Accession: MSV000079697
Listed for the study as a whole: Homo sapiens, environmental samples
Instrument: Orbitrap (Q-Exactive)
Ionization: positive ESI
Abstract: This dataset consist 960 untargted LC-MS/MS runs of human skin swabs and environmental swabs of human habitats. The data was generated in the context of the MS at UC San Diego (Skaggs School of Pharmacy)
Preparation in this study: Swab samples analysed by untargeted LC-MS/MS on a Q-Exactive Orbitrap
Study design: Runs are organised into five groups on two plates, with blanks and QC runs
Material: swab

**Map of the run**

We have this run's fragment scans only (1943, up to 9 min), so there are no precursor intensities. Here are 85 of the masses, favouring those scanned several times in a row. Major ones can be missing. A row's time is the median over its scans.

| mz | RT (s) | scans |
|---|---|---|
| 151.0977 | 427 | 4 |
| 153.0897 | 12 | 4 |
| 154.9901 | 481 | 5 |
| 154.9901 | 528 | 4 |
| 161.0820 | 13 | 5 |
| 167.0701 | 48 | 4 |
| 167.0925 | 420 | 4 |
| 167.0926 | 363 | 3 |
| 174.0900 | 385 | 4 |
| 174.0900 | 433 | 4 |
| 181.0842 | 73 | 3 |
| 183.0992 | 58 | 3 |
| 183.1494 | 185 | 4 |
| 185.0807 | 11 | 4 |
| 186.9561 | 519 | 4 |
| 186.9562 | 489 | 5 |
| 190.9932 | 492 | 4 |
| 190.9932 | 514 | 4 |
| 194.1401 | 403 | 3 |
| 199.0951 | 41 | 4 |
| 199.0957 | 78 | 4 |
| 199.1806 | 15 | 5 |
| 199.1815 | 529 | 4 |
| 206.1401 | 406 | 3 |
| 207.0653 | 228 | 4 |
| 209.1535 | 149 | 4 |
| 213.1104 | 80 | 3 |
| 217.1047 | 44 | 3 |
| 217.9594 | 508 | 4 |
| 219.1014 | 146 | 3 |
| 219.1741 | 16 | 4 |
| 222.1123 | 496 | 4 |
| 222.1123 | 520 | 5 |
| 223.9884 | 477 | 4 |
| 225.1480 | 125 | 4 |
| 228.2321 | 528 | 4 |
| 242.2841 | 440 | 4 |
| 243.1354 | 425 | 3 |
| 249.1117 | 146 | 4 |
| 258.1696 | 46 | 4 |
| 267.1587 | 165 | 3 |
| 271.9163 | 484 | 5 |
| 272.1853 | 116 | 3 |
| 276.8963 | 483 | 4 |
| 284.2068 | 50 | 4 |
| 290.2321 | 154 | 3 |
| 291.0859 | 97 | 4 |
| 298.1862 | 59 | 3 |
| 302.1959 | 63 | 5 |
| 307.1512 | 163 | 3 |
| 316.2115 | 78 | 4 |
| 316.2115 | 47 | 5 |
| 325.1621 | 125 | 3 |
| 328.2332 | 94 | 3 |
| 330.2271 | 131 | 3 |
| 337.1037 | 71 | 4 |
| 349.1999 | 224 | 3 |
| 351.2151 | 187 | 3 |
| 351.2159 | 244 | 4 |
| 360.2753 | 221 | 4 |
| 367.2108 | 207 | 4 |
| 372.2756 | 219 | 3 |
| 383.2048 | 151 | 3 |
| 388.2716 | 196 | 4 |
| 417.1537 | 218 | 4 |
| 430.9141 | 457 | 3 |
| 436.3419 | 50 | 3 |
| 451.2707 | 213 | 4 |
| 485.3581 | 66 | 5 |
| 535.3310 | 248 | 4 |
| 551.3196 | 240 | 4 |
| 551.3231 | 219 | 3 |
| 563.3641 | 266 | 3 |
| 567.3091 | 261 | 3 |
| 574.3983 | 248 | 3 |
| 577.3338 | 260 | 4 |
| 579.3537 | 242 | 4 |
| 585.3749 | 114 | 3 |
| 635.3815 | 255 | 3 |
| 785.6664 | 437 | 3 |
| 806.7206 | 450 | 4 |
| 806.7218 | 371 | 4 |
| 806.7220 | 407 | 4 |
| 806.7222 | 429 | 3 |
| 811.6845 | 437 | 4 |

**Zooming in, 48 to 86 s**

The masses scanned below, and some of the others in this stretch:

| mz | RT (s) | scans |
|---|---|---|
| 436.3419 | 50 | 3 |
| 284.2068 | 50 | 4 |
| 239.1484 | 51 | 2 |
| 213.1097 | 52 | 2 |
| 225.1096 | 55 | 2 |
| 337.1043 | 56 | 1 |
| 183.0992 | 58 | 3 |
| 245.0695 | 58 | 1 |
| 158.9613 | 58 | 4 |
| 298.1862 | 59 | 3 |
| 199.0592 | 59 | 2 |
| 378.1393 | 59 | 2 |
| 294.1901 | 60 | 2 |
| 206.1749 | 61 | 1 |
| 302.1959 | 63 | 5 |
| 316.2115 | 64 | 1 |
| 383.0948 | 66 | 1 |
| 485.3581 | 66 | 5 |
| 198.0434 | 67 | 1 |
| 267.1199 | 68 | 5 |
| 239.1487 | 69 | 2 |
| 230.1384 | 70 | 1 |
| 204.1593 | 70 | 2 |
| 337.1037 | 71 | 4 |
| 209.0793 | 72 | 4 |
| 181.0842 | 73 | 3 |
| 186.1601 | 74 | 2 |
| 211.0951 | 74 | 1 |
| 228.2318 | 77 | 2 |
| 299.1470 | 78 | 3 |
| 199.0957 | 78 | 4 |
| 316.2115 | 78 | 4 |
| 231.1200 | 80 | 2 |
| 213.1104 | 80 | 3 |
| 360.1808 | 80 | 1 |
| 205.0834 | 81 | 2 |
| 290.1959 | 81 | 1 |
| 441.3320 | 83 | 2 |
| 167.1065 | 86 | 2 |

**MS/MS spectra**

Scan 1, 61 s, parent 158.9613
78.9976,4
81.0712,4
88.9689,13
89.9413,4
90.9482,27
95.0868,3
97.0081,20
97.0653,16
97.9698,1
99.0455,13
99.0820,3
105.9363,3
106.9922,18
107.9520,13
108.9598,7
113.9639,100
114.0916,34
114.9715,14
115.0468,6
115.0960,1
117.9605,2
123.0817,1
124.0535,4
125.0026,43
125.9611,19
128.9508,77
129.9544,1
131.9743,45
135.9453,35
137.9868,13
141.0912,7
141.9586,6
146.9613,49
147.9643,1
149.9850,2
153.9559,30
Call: Reads as salt cluster ion.

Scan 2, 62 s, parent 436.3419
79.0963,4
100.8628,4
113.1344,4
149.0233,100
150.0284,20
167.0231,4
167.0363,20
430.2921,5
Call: Composition C26H46NO4+; not identified further. Likely class: Benzene and substituted derivatives. A better scan would help confirm this.
Structure candidates for C26H42O4 [M+NH4]+, most likely first:
- Dinonyl phthalate, CCCCCCCCCOC(=O)c1ccccc1C(=O)OCCCCCCCCC, p=12%
- 2-octadecoxycarbonylbenzoic acid, CCCCCCCCCCCCCCCCCCOC(=O)c1ccccc1C(=O)O, p=6%
- 2-(16-methylheptadecan-7-yloxycarbonyl)benzoic acid, CCCCCCC(CCCCCCCCC(C)C)OC(=O)c1ccccc1C(=O)O, p=5%
- Octyl decyl phthalate, CCCCCCCCCCOC(=O)c1ccccc1C(=O)OCCCCCCCC, p=4%
- 2-(2-methylheptadecan-4-yloxycarbonyl)benzoic acid, CCCCCCCCCCCCCC(CC(C)C)OC(=O)c1ccccc1C(=O)O, p=4%
- something else, p=69%
Peaks:
- 149.0233: C8H5O3+

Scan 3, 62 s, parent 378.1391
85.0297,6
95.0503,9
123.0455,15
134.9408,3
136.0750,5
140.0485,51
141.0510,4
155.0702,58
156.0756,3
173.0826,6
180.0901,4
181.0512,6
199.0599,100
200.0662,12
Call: Likely Glucosyringic acid, COc1cc(C(=O)O)cc(OC)c1OC1OC(CO)C(O)C(O)C1O or a close isomer (C15H20O10, [M+NH4]+). A better scan would help confirm this.
Structure candidates for C15H20O10 [M+NH4]+, most likely first:
- Glucosyringic acid, COc1cc(C(=O)O)cc(OC)c1OC1OC(CO)C(O)C(O)C1O, p=32%
- Benzoic acid + 1O, 2MeO, O-Hex, COc1cc(C(=O)OC2OC(CO)C(O)C(O)C2O)cc(OC)c1O, p=16%
- something else, p=52%
Peaks:
- 199.0599: C9H11O5+
- 155.0702: C8H11O3+
- 95.0503: C6H7O+

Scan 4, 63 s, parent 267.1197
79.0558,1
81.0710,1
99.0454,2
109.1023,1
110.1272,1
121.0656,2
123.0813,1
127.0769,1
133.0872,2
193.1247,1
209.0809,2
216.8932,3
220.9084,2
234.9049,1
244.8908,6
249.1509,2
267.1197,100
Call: Tentative composition C12H20NaO5+. A better scan would help confirm this.

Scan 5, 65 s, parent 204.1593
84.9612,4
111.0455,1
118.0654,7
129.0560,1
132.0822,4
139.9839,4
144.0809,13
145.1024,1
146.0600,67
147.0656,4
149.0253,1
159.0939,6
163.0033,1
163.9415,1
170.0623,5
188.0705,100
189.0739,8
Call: Unassigned.

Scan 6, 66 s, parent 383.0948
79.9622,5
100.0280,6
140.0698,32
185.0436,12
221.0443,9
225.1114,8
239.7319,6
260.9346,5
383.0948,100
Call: Composition C15H20NaO10+; not identified further. A better scan would help confirm this.

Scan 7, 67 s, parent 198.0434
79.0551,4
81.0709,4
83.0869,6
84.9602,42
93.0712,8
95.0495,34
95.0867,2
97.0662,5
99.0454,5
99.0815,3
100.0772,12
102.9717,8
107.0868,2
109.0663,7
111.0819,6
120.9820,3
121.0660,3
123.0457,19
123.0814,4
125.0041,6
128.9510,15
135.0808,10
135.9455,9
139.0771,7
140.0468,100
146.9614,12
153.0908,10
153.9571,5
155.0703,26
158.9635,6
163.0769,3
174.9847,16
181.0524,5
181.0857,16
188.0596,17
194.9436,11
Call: Low-mass fragments fit 135.0808 C9H11O+, 95.0495 C6H7O+.

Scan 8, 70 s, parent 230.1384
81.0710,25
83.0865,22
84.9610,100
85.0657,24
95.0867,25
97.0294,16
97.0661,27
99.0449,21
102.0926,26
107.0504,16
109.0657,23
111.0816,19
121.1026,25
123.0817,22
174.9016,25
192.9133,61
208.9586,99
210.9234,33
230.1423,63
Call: Low-mass fragments fit 109.0657 C7H9O+, 99.0449 C5H7O2+.

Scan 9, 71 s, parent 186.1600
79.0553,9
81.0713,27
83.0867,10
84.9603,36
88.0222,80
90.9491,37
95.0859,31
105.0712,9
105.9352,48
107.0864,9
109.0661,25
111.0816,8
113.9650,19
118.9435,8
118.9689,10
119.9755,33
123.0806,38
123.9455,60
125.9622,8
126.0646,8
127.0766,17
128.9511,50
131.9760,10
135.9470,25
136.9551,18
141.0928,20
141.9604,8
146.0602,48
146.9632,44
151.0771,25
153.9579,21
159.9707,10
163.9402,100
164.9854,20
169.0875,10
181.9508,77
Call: Low-mass fragments fit 95.0859 C7H11+.

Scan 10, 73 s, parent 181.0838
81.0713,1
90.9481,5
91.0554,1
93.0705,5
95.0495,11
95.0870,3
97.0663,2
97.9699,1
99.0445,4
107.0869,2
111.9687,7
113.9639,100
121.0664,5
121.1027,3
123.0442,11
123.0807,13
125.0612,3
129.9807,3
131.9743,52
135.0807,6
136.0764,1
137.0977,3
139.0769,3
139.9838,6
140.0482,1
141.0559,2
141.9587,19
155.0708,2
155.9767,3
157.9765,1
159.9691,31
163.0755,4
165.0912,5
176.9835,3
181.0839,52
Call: Tentative composition C8H14NaO3+. Another ion of the same compound would help confirm this. Much of the strong signal is not assigned to this ion.

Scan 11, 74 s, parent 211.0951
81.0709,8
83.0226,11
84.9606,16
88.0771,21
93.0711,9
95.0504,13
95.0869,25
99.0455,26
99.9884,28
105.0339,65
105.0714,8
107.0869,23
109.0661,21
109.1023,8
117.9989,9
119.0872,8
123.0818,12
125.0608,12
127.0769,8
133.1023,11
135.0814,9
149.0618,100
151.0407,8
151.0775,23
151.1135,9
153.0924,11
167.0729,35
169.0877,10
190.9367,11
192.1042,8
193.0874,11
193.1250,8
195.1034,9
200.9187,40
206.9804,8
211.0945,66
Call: Tentative composition C9H16NaO4+. The call may need more than this one scan. Much of the strong signal is not assigned to this ion.

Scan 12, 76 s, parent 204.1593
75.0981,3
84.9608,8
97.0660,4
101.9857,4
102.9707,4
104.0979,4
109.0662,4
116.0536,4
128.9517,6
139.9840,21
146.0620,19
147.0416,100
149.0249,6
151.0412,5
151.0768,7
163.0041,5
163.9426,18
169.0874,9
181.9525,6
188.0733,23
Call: Tentative composition C10H22NO3+. A better scan would help confirm this. Much of the strong signal is not assigned to this ion.

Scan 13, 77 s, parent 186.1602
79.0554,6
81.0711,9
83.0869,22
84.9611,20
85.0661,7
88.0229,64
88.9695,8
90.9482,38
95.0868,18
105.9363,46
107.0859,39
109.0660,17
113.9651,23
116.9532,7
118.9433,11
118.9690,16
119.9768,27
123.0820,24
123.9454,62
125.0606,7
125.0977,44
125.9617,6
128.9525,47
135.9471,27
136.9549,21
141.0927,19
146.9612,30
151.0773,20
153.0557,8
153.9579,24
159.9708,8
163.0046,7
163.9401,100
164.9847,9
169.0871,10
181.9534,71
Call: Not annotated.

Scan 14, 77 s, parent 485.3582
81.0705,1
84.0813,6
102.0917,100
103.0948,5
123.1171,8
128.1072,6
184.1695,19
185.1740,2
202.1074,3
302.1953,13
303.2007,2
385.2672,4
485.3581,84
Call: Likely CC1(C)CC(OC(=O)CCC(=O)OC2CC(C)(C)N(CCO)C(C)(C)C2)CC(C)(C)N1CCO (C26H48N2O6, [M+H]+). Likely class: Piperidines.
Structure candidates for C26H48N2O6 [M+H]+, most likely first:
- CC1(C)CC(OC(=O)CCC(=O)OC2CC(C)(C)N(CCO)C(C)(C)C2)CC(C)(C)N1CCO, p=72%
- CCON1C(C)(C)CC(OC(=O)CCC(=O)OC2CC(C)(C)N(OCC)C(C)(C)C2)CC1(C)C, p=4%
- something else, p=24%
Peaks:
- 485.3581: C26H49N2O6+ precursor
- 184.1695: C11H22NO+ from *C1CC(C)(C)N(CCO)C(C)(C)C1
- 128.1072: C7H14NO+
- 123.1171: C9H15+
- 102.0917: C5H12NO+
- 84.0813: C5H10N+ tetrahydropyridinium (piperidine type)

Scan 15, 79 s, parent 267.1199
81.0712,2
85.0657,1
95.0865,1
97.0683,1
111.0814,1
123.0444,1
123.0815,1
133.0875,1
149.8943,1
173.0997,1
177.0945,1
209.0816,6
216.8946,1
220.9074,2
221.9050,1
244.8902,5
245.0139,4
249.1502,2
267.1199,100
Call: Tentative composition C12H20NaO5+. A better scan would help confirm this.

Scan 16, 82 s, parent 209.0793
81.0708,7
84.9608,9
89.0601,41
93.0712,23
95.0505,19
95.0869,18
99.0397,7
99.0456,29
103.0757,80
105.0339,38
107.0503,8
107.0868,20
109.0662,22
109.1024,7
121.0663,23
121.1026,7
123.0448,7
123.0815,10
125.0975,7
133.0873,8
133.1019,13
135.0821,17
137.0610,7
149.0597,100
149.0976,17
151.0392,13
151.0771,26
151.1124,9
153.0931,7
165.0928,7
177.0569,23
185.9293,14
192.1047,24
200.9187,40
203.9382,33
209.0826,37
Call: Tentative composition C9H14NaO4+. The call may need more than this one scan.

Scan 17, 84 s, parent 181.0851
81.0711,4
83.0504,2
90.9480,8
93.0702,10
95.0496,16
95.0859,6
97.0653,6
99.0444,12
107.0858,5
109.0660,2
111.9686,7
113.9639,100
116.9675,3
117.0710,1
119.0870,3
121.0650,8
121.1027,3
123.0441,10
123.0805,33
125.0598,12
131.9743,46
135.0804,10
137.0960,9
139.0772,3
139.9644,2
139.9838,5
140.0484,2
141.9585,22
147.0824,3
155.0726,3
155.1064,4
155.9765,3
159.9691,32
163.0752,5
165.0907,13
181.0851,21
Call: Tentative composition C10H13O3+. Much of the strong signal is not assigned to this ion.

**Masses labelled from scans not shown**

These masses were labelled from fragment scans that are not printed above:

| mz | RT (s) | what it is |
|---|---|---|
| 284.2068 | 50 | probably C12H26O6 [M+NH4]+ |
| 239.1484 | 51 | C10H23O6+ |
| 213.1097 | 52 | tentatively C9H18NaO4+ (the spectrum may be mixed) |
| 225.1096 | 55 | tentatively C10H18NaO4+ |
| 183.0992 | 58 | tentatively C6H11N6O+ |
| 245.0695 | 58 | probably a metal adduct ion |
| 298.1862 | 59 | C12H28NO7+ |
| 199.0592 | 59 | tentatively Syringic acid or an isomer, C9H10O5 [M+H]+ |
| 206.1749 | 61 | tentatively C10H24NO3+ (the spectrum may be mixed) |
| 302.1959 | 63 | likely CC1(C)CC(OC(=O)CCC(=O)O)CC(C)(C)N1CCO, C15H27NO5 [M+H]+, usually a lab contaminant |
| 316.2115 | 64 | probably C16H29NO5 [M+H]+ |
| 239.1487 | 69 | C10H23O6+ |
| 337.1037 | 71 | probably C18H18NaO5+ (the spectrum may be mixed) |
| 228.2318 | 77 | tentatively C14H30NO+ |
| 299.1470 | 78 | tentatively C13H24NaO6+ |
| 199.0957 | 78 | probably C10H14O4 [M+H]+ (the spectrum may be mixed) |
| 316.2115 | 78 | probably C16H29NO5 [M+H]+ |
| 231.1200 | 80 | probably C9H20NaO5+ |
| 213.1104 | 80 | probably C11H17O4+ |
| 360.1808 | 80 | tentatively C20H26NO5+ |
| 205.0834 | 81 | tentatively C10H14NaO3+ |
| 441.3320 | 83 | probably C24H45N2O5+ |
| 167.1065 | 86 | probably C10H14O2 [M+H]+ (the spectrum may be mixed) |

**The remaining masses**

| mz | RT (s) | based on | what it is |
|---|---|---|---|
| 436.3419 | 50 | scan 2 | probably C26H46NO4+ |
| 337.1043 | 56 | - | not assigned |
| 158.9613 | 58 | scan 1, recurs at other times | probably a salt cluster ion (perhaps background, or a peak's tail) |
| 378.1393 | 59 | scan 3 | likely Glucosyringic acid or an isomer, C15H20O10 [M+NH4]+ |
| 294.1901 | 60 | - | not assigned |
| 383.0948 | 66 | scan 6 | probably C15H20NaO10+ |
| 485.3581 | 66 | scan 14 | likely CC1(C)CC(OC(=O)CCC(=O)OC2CC(C)(C)N(CCO)C(C)(C)C2)CC(C)(C)N1CCO, C26H48N2O6 [M+H]+, usually a lab contaminant |
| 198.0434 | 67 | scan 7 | not assigned |
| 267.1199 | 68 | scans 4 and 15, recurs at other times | tentatively C12H20NaO5+ (perhaps background, or a peak's tail) |
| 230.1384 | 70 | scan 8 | not assigned |
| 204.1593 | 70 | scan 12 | tentatively C10H22NO3+ (the spectrum may be mixed) |
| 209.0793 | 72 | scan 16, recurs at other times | tentatively C9H14NaO4+ (perhaps background, or a peak's tail) |
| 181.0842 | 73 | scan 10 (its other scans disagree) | tentatively C8H14NaO3+ (the spectrum may be mixed) |
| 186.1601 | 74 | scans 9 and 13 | not assigned |
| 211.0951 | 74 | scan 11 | tentatively C9H16NaO4+ (the spectrum may be mixed) |
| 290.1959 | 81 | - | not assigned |